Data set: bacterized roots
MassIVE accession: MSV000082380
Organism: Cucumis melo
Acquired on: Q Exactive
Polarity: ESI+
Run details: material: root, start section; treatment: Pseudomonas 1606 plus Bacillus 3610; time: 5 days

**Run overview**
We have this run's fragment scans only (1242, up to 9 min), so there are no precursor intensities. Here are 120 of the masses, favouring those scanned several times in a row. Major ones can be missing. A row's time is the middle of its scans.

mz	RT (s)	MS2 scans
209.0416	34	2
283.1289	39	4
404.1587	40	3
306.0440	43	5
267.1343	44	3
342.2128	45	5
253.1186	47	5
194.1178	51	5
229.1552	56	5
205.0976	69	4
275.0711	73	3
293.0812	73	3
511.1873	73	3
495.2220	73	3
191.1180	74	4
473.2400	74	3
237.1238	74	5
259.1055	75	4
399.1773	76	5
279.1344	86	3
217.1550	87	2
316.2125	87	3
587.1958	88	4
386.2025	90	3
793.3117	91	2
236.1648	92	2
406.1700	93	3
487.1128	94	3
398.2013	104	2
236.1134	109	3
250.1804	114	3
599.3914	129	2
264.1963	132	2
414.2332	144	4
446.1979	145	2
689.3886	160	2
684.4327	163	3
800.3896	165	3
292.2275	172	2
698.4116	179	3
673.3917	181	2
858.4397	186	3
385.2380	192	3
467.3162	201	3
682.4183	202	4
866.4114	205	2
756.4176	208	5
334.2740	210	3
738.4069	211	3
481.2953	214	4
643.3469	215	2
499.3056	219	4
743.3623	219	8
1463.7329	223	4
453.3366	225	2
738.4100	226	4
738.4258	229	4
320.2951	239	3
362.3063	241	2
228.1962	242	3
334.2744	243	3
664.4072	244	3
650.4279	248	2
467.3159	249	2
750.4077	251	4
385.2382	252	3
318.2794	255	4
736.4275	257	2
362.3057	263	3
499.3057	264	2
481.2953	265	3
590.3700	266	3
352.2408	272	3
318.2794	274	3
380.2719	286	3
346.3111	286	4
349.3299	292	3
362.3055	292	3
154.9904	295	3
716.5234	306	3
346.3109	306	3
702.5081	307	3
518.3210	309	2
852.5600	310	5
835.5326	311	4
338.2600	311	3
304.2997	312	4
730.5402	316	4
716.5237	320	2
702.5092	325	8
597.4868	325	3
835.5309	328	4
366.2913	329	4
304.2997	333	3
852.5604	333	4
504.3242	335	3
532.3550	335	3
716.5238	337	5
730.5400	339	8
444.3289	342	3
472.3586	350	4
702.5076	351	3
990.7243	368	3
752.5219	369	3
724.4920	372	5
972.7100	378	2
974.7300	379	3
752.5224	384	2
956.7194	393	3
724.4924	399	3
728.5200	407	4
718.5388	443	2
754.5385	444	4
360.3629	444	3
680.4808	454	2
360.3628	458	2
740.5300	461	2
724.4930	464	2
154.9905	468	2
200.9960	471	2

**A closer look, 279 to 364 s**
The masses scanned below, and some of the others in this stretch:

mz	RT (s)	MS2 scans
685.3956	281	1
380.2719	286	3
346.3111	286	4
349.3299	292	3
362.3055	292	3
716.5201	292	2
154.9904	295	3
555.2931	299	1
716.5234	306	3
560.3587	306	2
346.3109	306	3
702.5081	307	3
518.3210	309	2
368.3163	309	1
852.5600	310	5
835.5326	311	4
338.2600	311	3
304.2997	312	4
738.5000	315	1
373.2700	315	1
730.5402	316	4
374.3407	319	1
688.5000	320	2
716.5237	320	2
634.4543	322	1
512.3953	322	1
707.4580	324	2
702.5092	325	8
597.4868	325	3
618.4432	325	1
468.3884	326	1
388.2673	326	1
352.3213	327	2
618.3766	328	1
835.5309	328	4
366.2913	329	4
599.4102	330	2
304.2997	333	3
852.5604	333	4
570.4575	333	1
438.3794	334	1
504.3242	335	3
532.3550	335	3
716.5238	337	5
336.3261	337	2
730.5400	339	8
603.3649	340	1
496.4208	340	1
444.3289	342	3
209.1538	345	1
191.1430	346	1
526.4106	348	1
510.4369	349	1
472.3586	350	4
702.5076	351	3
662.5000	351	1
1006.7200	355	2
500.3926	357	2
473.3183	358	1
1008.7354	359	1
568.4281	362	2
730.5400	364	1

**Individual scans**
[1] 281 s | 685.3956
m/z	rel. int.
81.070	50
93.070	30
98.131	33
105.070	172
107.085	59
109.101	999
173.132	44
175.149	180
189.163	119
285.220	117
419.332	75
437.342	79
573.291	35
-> Ranked ion formulas (unconfirmed): C39H57O10+, score 0.68. The first would be C39H56O10 as [M+H]+. If C39H57O10+: peaks explained: 437.342 C30H45O2+, 419.332 C30H43O+, 189.163 C14H21+, 175.149 C13H19+, 173.132 C13H17+, 109.101 C8H13+, 107.085 C8H11+, 105.070 C8H9+, 81.070 C6H9+.

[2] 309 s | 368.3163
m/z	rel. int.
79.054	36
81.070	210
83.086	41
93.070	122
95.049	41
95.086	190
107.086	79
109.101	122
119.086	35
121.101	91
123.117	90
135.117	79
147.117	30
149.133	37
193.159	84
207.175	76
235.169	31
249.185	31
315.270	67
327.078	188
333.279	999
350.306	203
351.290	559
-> Ion formula C22H42NO3+; adduct and structure open. (p = 1.00).
Assigned peaks: 351.290 C22H39O3+; 350.306 C22H40NO2+; 333.279 C22H37O2+; 315.270 C22H35O+; 207.175 C14H23O+; 193.159 C13H21O+; 135.117 C10H15+; 123.117 C9H15+; 109.101 C8H13+; 107.086 C8H11+; 95.086 C7H11+; 95.049 C6H7O+; 93.070 C7H9+; 83.086 C6H11+; 81.070 C6H9+

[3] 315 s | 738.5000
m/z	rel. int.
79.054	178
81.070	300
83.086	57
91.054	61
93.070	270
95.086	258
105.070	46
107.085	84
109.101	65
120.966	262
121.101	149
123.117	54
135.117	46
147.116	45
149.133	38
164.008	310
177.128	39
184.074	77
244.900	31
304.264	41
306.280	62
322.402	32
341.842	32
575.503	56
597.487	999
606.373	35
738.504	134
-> Small ions: 123.117 C9H15+, 109.101 C8H13+, 107.085 C8H11+, 95.086 C7H11+, 93.070 C7H9+, 91.054 C7H7+, 83.086 C6H11+, 81.070 C6H9+, 79.054 C6H7+.

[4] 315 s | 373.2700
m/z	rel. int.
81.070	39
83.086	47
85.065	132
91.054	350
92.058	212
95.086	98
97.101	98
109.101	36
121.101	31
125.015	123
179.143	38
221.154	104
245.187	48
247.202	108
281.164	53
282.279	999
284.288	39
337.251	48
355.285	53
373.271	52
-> Small ions: 97.101 C7H13+, 95.086 C7H11+, 91.054 C7H7+, 85.065 C5H9O+. Possible markers: 91.054 (benzyl or tropylium). Ranked ion formulas (unconfirmed): C19H37N2O5+, score 0.39.

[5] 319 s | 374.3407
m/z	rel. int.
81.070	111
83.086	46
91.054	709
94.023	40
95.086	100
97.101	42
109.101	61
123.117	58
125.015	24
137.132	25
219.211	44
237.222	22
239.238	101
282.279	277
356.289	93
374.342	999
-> Likely formula C25H44NO ([M]+, ion C25H44NO+). (p = 0.86). Likely class: Benzene and substituted derivatives.
Assigned peaks: 374.342 precursor; 282.279 C18H36NO+; 239.238 C16H31O+; 219.211 C16H27+; 123.117 C9H15+; 109.101 C8H13+; 97.101 C7H13+; 95.086 C7H11+; 91.054 C7H7+; 83.086 C6H11+; 81.070 C6H9+
Ranked candidates for C25H44NO [M]+: benzyl-hexadecanoyl-dimethylazanium, CCCCCCCCCCCCCCCC(=O)[N+](C)(C)Cc1ccccc1, p=26%; CCCCCCCCCCC(=O)CCCCC[N+](C)(C)Cc1ccccc1 (in silico), p=6%; something else, p=68%

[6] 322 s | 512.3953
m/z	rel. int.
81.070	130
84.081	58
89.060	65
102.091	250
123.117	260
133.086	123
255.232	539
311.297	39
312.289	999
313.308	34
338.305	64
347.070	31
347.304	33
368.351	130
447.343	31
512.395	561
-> Tentative composition C29H54NO6+. (p = 0.77).
Assigned peaks: 512.395 precursor; 368.351 C23H46NO2+; 338.305 C21H40NO2+; 312.289 C19H38NO2+; 255.232 C16H31O2+; 123.117 C9H15+; 102.091 C5H12NO+; 84.081 C5H10N+; 81.070 C6H9+

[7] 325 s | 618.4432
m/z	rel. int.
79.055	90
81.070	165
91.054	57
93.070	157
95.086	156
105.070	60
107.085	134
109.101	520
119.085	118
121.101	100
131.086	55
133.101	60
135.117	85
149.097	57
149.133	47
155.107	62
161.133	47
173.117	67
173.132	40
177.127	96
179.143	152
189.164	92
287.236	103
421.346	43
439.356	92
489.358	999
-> Small ions: 173.117 C9H17O3+, 155.107 C9H15O2+, 149.097 C10H13O+, 135.117 C10H15+, 133.101 C10H13+, 131.086 C10H11+, 119.085 C9H11+, 109.101 C8H13+, 107.085 C8H11+, 105.070 C8H9+, 95.086 C7H11+, 93.070 C7H9+, 91.054 C7H7+, 81.070 C6H9+, 79.055 C6H7+.

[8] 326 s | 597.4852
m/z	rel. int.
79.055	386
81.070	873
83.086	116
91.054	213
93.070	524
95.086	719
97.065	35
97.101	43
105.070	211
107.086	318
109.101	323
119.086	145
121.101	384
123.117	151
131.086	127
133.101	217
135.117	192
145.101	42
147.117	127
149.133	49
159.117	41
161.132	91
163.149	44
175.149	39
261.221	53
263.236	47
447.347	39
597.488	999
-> Tentative composition C39H65O4+.
Assigned peaks: 597.488 precursor; 447.347 C28H47O4+; 261.221 C18H29O+; 175.149 C13H19+; 163.149 C12H19+; 161.132 C12H17+; 159.117 C12H15+; 149.133 C11H17+; 147.117 C11H15+; 145.101 C11H13+; 135.117 C10H15+; 133.101 C10H13+; 131.086 C10H11+; 123.117 C9H15+; 119.086 C9H11+; 109.101 C8H13+; 107.086 C8H11+; 105.070 C8H9+; 97.101 C7H13+; 97.065 C6H9O+; 95.086 C7H11+; 93.070 C7H9+; 91.054 C7H7+; 83.086 C6H11+; 81.070 C6H9+; 79.055 C6H7+

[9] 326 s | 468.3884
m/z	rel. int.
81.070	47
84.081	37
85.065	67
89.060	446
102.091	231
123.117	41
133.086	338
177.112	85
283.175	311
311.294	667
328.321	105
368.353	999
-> Ion formula C24H54NO7+; adduct and structure open. (p = 0.98). Likely class: Organooxygen compounds.
Assigned peaks: 368.353 C23H46NO2+; 283.175 C12H27O7+; 123.117 C9H15+; 85.065 C5H9O+; 81.070 C6H9+

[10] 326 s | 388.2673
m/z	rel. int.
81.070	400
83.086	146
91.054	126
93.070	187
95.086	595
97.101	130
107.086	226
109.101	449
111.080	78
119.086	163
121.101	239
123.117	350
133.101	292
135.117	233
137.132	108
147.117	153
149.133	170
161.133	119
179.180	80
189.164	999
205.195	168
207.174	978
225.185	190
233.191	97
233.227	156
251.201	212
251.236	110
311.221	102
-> Small ions: 161.133 C12H17+, 149.133 C11H17+, 147.117 C11H15+, 137.132 C10H17+, 135.117 C10H15+, 133.101 C10H13+, 123.117 C9H15+, 119.086 C9H11+, 111.080 C7H11O+, 109.101 C8H13+, 107.086 C8H11+, 97.101 C7H13+, 95.086 C7H11+, 93.070 C7H9+, 91.054 C7H7+, 83.086 C6H11+, 81.070 C6H9+. Ranked ion formulas (unconfirmed): C24H38NOS+, score 0.18; C18H39NNaO6+, score 0.09.

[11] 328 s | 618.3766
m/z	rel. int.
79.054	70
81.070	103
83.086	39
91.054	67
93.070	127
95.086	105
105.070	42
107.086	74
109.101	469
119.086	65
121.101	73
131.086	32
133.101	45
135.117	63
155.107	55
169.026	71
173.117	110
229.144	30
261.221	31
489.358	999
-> Likely formula C31H53O9P ([M+NH4]+, ion C31H57NO9P+). (p = 0.77).
Assigned peaks: 489.358 C30H49O5+; 173.117 C9H17O3+; 169.026 C4H10O5P+; 155.107 C9H15O2+; 135.117 C10H15+; 133.101 C10H13+; 119.086 C9H11+; 109.101 C8H13+; 107.086 C8H11+; 105.070 C8H9+; 95.086 C7H11+; 93.070 C7H9+; 91.054 C7H7+; 81.070 C6H9+; 79.054 C6H7+
Ranked candidates for C31H53O9P [M+NH4]+: CCC=CCC=CCC=CCCCCCCCC(=O)OC(COC(=O)CCCCCCCC=O)COP(=O)(O)OC (in silico), p=6%; CCC=CCC=CCC=CCCCCCCCC(=O)OCC(COP(=O)(O)OC)OC(=O)CCCCCCCC=O (in silico), p=6%; something else, p=88%

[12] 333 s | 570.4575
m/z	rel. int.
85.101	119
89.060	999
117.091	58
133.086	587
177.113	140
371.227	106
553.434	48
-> Level 3: related to the [M+NH4]+ ion of Polidocanol, CCCCCCCCCCCCOCCOCCOCCOCCOCCOCCOCCOCCOCCO, with -CH2O (-30.0106 Da). So [M+NH4]+ of C29H60O9. The formula is firmer than the structure.
Assigned peaks: 371.227 C16H35O9+; 177.113 C8H17O4+; 133.086 C6H13O3+; 117.091 C6H13O2+; 89.060 C4H9O2+; 85.101 C6H13+

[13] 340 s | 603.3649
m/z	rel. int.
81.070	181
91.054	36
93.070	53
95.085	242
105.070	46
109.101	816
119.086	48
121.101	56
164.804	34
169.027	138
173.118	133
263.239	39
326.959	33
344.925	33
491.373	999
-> Small ions: 173.118 C9H17O3+, 109.101 C8H13+, 95.085 C7H11+, 93.070 C7H9+, 81.070 C6H9+. Ranked ion formulas (unconfirmed): C31H56O9P+, score 0.22.

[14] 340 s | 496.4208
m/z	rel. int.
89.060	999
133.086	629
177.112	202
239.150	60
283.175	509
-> Likely formula C26H54O7 ([M+NH4]+, ion C26H58NO7+). (p = 0.92). Likely class: Organooxygen compounds.
Assigned peaks: 283.175 C12H27O7+; 239.150 C10H23O6+

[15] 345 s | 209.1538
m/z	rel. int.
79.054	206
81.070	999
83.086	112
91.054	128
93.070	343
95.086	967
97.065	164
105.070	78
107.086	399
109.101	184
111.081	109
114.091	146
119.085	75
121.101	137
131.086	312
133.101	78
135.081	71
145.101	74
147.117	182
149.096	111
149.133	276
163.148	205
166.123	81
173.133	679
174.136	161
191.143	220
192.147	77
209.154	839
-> Ion formula C13H21O2+; adduct and structure open. (p = 1.00).
Assigned peaks: 209.154 precursor; 191.143 C13H19O+; 173.133 C13H17+; 163.148 C12H19+; 149.133 C11H17+; 149.096 C10H13O+; 147.117 C11H15+; 145.101 C11H13+; 135.081 C9H11O+; 133.101 C10H13+; 131.086 C10H11+; 119.085 C9H11+; 111.081 C7H11O+; 109.101 C8H13+; 107.086 C8H11+; 105.070 C8H9+; 97.065 C6H9O+; 95.086 C7H11+; 93.070 C7H9+; 91.054 C7H7+; 83.086 C6H11+; 81.070 C6H9+; 79.054 C6H7+

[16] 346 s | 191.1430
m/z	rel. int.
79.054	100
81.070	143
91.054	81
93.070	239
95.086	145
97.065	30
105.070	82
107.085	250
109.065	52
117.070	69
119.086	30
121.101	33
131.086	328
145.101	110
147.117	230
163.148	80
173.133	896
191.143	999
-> Ion formula C13H19O+; adduct and structure open. (p = 1.00).
Assigned peaks: 191.143 precursor; 173.133 C13H17+; 163.148 C12H19+; 147.117 C11H15+; 145.101 C11H13+; 131.086 C10H11+; 117.070 C9H9+; 109.065 C7H9O+; 107.085 C8H11+; 105.070 C8H9+; 95.086 C7H11+; 93.070 C7H9+; 91.054 C7H7+; 81.070 C6H9+; 79.054 C6H7+

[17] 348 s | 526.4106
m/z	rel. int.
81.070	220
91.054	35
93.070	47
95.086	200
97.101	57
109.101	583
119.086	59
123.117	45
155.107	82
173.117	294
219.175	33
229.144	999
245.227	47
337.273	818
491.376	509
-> Ion formula C30H56NO6+; adduct and structure open. (p = 1.00). Likely class: Glycerolipids.
Assigned peaks: 337.273 C21H37O3+; 245.227 C18H29+; 229.144 C12H21O4+; 173.117 C9H17O3+; 155.107 C9H15O2+; 123.117 C9H15+; 119.086 C9H11+; 109.101 C8H13+; 97.101 C7H13+; 95.086 C7H11+; 93.070 C7H9+; 81.070 C6H9+

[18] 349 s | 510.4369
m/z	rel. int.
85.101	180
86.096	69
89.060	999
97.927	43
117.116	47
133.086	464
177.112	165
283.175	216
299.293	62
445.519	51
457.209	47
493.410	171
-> Likely formula C27H56O7 ([M+NH4]+, ion C27H60NO7+). (p = 0.96). Likely class: Organooxygen compounds.
Assigned peaks: 493.410 C27H57O7+; 283.175 C12H27O7+; 85.101 C6H13+
Ranked candidates for C27H56O7 [M+NH4]+: CCCCCCCCCCCCCCCOCCOCCOCCOCCOCCOCCO, p=50%; something else, p=50%

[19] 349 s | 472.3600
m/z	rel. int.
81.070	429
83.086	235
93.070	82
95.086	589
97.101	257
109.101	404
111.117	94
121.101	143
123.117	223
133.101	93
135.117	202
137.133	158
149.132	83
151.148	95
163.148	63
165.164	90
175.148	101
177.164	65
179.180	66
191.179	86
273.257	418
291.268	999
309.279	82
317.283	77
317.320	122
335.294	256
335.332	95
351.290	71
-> Small ions: 165.164 C12H21+, 163.148 C12H19+, 151.148 C11H19+, 149.132 C11H17+, 137.133 C10H17+, 135.117 C10H15+, 133.101 C10H13+, 123.117 C9H15+, 111.117 C8H15+, 109.101 C8H13+, 97.101 C7H13+, 95.086 C7H11+, 93.070 C7H9+, 83.086 C6H11+, 81.070 C6H9+. Ranked ion formulas (unconfirmed): C33H46NO+, score 0.17.

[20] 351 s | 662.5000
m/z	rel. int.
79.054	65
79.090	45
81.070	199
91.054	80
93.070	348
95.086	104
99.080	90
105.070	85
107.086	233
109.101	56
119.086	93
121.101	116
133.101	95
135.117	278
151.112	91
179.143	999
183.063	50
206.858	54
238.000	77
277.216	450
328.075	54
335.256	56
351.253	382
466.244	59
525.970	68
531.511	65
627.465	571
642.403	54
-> Likely formula C39H64O7 ([M+NH4]+, ion C39H68NO7+). (p = 0.93).
Assigned peaks: 351.253 C21H35O4+; 277.216 C18H29O2+; 179.143 C12H19O+; 151.112 C10H15O+; 135.117 C10H15+; 133.101 C10H13+; 119.086 C9H11+; 109.101 C8H13+; 107.086 C8H11+; 105.070 C8H9+; 99.080 C6H11O+; 95.086 C7H11+; 93.070 C7H9+; 91.054 C7H7+; 81.070 C6H9+; 79.054 C6H7+

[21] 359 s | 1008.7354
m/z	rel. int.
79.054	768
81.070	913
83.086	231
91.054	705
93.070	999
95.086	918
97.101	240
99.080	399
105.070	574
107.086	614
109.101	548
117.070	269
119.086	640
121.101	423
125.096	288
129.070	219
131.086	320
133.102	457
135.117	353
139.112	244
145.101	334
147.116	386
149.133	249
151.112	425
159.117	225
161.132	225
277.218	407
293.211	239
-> Small ions: 161.132 C12H17+, 159.117 C12H15+, 151.112 C10H15O+, 149.133 C11H17+, 145.101 C11H13+, 139.112 C9H15O+, 135.117 C10H15+, 133.102 C10H13+, 131.086 C10H11+, 129.070 C10H9+, 125.096 C8H13O+, 119.086 C9H11+, 117.070 C9H9+, 109.101 C8H13+, 107.086 C8H11+, 105.070 C8H9+, 99.080 C6H11O+, 97.101 C7H13+, 95.086 C7H11+, 93.070 C7H9+, 91.054 C7H7+, 83.086 C6H11+, 81.070 C6H9+, 79.054 C6H7+. Possible markers: 91.054 (benzyl or tropylium).

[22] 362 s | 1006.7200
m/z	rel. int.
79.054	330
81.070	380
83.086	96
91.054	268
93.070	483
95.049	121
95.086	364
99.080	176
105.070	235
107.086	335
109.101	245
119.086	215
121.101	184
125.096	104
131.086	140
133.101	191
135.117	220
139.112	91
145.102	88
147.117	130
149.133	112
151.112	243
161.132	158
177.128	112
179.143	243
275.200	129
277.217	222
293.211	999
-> Small ions: 151.112 C10H15O+, 149.133 C11H17+, 147.117 C11H15+, 145.102 C11H13+, 139.112 C9H15O+, 135.117 C10H15+, 133.101 C10H13+, 131.086 C10H11+, 125.096 C8H13O+, 119.086 C9H11+, 109.101 C8H13+, 107.086 C8H11+, 105.070 C8H9+, 99.080 C6H11O+, 95.086 C7H11+, 95.049 C6H7O+, 93.070 C7H9+, 91.054 C7H7+, 83.086 C6H11+, 81.070 C6H9+, 79.054 C6H7+. Possible markers: 91.054 (benzyl or tropylium).

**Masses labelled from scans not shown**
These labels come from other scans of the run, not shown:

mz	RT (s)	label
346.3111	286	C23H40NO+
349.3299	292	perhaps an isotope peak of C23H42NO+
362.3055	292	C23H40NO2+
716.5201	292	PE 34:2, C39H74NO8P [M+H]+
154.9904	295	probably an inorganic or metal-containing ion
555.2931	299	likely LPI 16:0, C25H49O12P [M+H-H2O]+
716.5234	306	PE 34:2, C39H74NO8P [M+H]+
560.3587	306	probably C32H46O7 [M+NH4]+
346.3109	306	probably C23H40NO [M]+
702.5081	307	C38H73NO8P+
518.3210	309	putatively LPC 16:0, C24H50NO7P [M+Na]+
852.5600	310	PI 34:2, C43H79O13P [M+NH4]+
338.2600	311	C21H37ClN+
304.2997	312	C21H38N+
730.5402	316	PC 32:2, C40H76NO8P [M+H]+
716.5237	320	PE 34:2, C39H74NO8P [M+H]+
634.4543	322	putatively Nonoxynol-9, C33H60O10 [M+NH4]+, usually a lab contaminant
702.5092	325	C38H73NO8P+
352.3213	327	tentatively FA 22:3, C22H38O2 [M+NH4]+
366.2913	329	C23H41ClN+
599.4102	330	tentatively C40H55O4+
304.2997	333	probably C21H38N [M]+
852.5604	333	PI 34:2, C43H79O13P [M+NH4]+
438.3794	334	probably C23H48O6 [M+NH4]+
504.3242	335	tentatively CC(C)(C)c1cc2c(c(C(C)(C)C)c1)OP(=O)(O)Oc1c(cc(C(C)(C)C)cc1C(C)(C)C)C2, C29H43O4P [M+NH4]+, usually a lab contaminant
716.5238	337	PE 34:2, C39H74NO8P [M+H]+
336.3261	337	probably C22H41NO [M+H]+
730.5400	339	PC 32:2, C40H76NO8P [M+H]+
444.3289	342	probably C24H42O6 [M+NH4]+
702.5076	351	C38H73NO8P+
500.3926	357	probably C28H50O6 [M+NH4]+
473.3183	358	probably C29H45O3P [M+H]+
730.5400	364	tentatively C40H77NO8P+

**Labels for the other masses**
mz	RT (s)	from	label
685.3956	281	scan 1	unknown
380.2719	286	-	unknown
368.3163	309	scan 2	C22H42NO3+
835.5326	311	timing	probably [M+H]+ of the molecule that gives 852.5600 (PI 34:2)
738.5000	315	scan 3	unknown
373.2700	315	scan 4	unknown
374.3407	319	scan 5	probably C25H44NO [M]+
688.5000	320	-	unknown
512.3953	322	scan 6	tentatively C29H54NO6+
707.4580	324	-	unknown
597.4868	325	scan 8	tentatively C39H65O4+
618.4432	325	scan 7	unknown
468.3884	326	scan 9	C24H54NO7+
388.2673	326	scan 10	unknown
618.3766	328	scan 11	probably C31H53O9P [M+NH4]+
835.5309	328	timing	probably [M+H]+ of the molecule that gives 852.5604 (PI 34:2)
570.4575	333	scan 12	probably C29H60O9 [M+NH4]+
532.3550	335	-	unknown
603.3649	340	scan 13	unknown
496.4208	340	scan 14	probably C26H54O7 [M+NH4]+
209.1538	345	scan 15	C13H21O2+
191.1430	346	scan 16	C13H19O+
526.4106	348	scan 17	C30H56NO6+
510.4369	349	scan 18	probably C27H56O7 [M+NH4]+
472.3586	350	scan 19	unknown
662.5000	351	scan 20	probably C39H64O7 [M+NH4]+
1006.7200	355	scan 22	unknown
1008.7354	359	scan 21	unknown
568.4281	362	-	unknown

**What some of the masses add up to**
- At 310 s, 2 masses probably come from one molecule, PI 34:2 (C43H79O13P): 852.5600 [M+NH4]+ and 835.5326 [M+H]+.
- At 333 s, 2 masses probably come from one molecule, PI 34:2 (C43H79O13P): 852.5604 [M+NH4]+ and 835.5309 [M+H]+.